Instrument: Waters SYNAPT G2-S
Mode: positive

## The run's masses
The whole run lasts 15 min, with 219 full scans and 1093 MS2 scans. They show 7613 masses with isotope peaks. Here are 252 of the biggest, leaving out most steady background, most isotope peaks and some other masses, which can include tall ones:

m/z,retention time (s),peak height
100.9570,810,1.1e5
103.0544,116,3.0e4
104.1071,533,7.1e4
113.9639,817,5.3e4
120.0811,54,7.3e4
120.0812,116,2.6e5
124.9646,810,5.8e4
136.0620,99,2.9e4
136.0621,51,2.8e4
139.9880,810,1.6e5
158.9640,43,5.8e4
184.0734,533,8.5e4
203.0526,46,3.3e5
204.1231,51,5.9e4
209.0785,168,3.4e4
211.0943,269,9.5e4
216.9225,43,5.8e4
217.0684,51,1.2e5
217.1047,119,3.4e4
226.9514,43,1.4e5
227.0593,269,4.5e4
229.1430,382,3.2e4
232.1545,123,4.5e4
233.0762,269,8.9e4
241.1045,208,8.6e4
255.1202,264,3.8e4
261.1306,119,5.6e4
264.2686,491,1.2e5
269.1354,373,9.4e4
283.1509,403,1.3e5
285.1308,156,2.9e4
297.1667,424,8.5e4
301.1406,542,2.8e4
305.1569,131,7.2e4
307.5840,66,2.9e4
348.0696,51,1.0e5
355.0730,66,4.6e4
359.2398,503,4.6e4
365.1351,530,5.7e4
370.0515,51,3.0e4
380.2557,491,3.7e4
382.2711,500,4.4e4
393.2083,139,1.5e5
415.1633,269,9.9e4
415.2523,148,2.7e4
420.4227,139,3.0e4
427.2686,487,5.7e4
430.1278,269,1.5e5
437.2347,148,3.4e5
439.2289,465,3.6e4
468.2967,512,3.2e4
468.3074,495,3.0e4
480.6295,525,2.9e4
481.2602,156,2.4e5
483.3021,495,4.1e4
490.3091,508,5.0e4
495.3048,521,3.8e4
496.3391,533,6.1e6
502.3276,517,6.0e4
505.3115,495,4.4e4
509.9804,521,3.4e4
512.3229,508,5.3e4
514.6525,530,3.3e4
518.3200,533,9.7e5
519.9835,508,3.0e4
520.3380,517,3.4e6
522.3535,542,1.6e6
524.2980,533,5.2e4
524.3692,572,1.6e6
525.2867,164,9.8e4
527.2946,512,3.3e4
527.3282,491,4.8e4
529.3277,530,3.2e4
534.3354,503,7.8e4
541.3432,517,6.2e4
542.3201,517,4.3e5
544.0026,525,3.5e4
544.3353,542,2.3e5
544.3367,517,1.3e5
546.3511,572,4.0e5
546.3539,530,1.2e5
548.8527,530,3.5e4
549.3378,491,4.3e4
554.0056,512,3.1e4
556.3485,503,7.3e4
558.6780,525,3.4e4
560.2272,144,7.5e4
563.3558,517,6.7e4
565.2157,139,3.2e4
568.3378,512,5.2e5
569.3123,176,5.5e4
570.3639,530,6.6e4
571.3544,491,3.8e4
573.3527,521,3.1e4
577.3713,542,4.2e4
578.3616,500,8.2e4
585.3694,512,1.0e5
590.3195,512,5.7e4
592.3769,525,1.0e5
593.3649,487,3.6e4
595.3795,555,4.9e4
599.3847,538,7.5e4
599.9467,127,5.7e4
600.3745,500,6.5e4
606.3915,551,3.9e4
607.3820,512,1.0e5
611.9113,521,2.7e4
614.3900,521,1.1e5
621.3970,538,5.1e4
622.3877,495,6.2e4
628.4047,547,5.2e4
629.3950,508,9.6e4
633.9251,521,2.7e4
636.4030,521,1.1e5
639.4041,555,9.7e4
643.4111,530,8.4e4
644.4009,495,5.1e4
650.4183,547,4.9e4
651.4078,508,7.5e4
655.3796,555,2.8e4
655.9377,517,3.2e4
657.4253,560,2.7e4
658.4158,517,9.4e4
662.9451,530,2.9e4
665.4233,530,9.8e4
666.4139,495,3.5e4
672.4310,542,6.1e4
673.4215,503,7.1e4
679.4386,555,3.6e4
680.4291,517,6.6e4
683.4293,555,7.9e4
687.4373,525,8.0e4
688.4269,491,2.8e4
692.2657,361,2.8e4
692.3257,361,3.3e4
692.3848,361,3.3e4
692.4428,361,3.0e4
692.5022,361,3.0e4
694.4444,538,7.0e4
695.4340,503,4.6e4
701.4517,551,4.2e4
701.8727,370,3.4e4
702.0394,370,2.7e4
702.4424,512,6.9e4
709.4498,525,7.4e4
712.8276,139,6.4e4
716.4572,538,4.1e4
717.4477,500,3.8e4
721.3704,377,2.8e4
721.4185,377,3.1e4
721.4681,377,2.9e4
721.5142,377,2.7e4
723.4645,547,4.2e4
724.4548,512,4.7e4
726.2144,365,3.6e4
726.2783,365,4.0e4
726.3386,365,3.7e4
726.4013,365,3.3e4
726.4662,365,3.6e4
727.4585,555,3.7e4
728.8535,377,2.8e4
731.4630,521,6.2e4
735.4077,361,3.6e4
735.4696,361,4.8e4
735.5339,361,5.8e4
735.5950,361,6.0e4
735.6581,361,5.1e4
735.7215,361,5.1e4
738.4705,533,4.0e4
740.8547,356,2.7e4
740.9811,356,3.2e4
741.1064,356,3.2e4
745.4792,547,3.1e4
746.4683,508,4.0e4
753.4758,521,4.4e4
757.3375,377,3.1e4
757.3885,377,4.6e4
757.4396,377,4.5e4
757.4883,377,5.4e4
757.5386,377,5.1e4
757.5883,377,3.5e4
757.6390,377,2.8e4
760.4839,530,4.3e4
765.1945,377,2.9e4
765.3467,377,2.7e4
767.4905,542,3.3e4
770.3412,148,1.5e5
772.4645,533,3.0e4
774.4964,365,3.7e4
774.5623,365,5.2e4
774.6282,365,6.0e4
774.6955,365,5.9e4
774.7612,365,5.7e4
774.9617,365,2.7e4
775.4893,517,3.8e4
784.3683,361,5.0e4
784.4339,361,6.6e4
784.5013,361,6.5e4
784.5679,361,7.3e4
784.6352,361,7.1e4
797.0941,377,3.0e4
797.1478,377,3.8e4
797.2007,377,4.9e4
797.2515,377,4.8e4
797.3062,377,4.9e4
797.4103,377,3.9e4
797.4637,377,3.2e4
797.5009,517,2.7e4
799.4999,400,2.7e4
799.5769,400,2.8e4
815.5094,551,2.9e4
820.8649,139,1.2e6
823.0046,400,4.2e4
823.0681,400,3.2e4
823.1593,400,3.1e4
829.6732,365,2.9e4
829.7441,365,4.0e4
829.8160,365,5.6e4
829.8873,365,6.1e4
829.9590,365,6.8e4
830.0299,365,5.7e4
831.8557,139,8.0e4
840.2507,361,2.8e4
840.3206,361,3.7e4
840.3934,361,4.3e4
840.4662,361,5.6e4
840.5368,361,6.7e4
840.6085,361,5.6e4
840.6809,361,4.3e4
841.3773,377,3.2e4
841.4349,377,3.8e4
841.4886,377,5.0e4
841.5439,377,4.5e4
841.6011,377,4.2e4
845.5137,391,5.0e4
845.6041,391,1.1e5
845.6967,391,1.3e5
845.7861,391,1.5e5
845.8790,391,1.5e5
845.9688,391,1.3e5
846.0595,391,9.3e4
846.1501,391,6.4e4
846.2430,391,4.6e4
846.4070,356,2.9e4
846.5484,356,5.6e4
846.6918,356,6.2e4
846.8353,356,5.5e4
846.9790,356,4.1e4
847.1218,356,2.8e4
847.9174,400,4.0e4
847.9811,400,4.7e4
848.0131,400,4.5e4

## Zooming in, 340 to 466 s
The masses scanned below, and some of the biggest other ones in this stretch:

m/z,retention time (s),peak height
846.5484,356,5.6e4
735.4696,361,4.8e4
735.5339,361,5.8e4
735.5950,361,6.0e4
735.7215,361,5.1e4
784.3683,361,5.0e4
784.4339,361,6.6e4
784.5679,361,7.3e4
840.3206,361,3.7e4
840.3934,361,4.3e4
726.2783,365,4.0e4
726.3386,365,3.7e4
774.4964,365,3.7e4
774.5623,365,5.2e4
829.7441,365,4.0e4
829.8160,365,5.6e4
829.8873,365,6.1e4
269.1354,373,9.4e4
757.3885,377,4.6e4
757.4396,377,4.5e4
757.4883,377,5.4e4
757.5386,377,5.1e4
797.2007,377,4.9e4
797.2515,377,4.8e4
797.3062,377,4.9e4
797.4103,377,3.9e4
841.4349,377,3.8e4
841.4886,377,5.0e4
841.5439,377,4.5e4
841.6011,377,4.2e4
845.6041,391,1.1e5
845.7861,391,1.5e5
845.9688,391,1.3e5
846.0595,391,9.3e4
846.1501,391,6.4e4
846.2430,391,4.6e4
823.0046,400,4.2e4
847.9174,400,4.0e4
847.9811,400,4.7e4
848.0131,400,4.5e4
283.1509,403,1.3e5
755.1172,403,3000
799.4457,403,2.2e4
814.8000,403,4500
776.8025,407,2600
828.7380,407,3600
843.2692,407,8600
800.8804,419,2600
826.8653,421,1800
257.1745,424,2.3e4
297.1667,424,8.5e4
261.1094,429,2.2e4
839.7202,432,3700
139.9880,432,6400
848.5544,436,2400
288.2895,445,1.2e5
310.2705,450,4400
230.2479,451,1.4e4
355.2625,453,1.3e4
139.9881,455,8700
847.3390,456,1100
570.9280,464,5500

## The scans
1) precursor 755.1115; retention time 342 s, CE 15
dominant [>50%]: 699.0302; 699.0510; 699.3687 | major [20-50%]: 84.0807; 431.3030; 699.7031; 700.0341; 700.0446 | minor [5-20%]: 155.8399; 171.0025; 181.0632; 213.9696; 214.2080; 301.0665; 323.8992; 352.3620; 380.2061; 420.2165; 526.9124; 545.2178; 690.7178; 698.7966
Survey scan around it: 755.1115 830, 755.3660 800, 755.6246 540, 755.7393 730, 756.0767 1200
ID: Losses from the precursor: C4H8 to 699.0510. No formula scored well. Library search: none. The spectrum may be mixed.

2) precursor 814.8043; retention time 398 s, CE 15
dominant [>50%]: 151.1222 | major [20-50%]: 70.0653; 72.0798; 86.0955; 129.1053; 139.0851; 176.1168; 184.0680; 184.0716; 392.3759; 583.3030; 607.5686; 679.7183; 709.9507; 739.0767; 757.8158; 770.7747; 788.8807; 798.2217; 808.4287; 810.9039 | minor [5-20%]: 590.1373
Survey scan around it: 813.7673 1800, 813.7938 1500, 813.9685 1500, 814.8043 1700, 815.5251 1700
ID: No formula scored well. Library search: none. The spectrum may be mixed.

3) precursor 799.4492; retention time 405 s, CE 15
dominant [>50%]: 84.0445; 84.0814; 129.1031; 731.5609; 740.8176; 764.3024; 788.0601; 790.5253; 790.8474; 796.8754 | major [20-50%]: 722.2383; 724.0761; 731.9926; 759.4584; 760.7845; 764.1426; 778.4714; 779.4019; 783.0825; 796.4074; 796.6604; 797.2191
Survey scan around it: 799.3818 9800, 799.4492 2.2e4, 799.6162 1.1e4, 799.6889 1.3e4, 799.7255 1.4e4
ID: No formula scored well. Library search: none. The spectrum may be mixed.

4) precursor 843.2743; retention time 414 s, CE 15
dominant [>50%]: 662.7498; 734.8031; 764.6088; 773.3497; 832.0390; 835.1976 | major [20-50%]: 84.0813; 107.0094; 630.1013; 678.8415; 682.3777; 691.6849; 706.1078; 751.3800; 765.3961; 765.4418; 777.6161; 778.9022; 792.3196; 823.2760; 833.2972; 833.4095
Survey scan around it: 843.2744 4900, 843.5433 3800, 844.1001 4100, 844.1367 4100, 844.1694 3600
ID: Losses from the precursor: HF to 823.2760. No formula scored well. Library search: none. The spectrum may be mixed.

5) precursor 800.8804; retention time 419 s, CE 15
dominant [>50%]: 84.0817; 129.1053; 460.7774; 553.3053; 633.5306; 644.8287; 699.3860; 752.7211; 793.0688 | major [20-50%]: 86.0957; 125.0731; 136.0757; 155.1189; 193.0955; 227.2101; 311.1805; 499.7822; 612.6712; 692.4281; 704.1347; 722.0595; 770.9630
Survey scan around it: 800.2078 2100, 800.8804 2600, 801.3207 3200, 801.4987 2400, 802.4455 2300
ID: No formula scored well. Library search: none. The spectrum may be mixed.

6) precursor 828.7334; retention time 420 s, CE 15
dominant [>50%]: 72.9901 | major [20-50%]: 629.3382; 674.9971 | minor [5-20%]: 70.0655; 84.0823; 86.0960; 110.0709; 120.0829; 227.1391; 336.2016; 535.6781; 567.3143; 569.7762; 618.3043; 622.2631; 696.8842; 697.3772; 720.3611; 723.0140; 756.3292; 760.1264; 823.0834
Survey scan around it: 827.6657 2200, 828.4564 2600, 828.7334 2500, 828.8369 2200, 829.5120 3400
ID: No formula scored well. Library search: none. The spectrum may be mixed.

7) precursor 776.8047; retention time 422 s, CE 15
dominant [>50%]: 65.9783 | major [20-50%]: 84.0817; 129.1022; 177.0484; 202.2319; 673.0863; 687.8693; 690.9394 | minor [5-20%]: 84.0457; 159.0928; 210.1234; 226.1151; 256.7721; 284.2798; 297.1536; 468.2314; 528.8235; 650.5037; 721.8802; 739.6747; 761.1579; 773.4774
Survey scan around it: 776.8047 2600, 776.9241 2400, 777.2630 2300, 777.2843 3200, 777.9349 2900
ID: No formula scored well. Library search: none. The spectrum may be mixed.

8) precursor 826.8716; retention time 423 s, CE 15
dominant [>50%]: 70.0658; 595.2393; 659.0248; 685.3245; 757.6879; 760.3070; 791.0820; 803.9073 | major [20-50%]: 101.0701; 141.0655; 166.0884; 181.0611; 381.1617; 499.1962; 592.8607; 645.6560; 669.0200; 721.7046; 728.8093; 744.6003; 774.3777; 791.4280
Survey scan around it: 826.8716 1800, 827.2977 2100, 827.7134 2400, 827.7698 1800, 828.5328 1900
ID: No formula scored well. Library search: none. The spectrum may be mixed.

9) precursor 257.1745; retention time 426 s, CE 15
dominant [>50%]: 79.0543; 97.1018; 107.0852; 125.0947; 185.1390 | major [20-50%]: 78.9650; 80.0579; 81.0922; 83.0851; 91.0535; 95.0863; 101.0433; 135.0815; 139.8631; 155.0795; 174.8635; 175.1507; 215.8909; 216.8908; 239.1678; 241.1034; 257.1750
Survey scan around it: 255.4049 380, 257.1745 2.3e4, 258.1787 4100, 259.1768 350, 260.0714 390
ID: Best ion formula, uncertain: C14H25O4+. Much of the strong signal is not assigned to this ion.

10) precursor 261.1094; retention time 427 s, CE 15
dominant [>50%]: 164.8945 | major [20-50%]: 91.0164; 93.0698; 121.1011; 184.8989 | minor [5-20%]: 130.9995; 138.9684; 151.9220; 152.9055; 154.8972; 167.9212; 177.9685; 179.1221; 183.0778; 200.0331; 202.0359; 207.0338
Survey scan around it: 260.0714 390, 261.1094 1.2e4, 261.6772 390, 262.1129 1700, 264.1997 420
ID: Losses from the precursor: C3H9N to 202.0359. No formula scored well. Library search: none.

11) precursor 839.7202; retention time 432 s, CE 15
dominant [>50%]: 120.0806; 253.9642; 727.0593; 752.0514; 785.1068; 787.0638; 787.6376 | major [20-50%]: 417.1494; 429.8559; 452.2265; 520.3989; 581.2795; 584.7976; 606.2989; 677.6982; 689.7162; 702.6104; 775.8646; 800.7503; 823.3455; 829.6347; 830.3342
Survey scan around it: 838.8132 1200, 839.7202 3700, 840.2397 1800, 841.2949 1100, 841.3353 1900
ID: No formula scored well. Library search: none. The spectrum may be mixed.

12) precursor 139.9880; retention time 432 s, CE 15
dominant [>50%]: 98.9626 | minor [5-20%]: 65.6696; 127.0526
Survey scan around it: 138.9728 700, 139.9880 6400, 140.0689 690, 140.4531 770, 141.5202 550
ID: Reads as inorganic or metal-containing ion. This scan alone may not settle the call. Estimated probability 0.78. The spectrum may be mixed.

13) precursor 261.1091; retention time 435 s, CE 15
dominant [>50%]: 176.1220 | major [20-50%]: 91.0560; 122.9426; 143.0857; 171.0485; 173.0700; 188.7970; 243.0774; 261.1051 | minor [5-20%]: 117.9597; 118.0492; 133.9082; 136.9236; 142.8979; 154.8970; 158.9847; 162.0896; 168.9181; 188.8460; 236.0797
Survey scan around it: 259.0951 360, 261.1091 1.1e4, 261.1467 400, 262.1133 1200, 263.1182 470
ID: No formula scored well. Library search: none.

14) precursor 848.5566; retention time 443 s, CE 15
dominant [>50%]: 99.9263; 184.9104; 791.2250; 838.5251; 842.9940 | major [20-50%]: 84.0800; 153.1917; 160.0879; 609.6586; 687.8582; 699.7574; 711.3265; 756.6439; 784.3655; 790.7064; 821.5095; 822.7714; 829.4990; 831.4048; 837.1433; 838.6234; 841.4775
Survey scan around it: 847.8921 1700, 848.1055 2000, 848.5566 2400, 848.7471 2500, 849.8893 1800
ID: No formula scored well. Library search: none. The spectrum may be mixed.

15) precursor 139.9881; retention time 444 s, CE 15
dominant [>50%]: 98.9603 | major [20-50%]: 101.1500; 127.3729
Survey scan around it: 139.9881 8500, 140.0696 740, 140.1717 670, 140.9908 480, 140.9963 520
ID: Reads as inorganic or metal-containing ion. This scan alone may not settle the call. Estimated probability 0.78. The spectrum may be mixed.

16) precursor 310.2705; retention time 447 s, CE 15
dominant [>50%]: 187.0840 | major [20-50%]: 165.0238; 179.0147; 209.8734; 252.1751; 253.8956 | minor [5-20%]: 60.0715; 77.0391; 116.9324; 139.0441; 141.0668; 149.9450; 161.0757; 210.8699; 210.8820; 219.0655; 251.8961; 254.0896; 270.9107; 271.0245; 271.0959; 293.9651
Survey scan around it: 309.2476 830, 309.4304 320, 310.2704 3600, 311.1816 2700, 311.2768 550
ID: Best ion formula, uncertain: C17H37NNaO2+. Another ion of the same compound would help confirm this. Much of the strong signal is not assigned to this ion. The spectrum may be mixed.

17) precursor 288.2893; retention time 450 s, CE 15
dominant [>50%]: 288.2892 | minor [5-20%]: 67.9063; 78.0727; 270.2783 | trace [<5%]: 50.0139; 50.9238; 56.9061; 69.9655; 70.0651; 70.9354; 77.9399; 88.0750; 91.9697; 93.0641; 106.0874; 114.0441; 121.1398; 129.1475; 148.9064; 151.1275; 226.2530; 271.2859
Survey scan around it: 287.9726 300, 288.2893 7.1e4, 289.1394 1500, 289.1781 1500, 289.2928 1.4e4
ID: Best ion formula, uncertain: C17H38NO2+. Estimated probability 0.84.
Ranked candidates for C17H34O2 [M+NH4]+: 0.11 FA 17:0, CCCCCCCCCCCCCCCCC(=O)O; 0.08 Methyl hexadecanoate, CCCCCCCCCCCCCCCC(=O)OC; 0.81 none of these

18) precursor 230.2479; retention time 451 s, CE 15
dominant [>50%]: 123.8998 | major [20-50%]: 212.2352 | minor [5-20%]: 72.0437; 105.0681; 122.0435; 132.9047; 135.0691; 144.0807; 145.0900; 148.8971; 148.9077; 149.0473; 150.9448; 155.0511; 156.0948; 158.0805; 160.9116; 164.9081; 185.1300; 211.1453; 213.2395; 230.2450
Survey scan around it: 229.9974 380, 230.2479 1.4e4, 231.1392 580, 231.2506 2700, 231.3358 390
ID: Best ion formula, uncertain: C14H32NO+. This scan alone may not settle the call. Much of the strong signal is not assigned to this ion.

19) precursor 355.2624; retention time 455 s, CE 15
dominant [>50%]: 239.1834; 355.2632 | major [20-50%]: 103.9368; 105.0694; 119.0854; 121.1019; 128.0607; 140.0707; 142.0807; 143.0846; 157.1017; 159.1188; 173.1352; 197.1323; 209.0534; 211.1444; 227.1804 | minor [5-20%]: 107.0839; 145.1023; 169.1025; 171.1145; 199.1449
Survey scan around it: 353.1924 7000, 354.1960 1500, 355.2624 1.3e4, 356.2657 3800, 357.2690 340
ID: The ion is C24H35O2+. Much of the strong signal is not assigned to this ion.

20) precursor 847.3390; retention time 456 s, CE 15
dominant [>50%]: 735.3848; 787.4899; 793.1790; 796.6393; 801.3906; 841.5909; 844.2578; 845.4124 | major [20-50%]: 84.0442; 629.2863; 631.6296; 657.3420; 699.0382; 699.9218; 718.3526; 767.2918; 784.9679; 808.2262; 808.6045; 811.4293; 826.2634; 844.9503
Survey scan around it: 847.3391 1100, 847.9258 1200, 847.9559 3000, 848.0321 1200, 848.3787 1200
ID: No formula scored well. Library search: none. The spectrum may be mixed.

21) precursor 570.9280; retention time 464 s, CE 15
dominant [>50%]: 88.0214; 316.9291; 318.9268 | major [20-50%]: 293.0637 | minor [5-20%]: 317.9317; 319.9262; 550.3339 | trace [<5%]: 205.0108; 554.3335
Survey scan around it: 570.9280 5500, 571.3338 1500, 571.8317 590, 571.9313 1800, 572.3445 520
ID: Reads as inorganic or metal-containing ion. Estimated probability 0.80.

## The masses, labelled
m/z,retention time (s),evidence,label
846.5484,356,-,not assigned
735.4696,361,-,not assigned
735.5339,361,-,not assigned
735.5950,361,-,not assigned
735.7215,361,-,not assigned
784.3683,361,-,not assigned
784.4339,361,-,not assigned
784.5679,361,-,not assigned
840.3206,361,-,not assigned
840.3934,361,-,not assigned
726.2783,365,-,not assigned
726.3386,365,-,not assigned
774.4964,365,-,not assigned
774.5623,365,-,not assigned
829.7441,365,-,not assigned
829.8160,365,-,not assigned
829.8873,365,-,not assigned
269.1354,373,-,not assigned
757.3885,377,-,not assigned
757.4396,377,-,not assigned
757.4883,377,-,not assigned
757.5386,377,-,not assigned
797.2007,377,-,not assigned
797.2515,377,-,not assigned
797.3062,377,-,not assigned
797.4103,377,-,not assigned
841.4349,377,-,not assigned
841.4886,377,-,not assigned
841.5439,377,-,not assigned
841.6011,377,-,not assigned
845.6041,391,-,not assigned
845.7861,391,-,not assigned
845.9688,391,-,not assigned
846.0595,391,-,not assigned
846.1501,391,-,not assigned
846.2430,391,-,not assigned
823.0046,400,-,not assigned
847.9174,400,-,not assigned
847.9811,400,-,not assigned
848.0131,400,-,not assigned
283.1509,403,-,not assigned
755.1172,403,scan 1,not assigned
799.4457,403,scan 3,not assigned
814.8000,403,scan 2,not assigned
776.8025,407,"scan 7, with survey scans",probably an isotope peak of 776.1528
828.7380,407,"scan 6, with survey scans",probably an isotope peak of 827.7487
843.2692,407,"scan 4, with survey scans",probably an isotope peak of 842.7672
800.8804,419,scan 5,not assigned
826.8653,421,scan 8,not assigned
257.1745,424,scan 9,tentatively C14H25O4+ (the spectrum may be mixed)
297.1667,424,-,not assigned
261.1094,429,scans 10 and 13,not assigned
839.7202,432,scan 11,not assigned
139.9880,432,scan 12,probably an inorganic or metal-containing ion
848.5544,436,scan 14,not assigned
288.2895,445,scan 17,tentatively C17H38NO2+
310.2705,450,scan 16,tentatively C17H37NNaO2+ (the spectrum may be mixed)
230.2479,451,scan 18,tentatively C14H32NO+ (the spectrum may be mixed)
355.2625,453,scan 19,probably C24H35O2+ (the spectrum may be mixed)
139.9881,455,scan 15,probably an inorganic or metal-containing ion
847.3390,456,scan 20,not assigned
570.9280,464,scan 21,probably an inorganic or metal-containing ion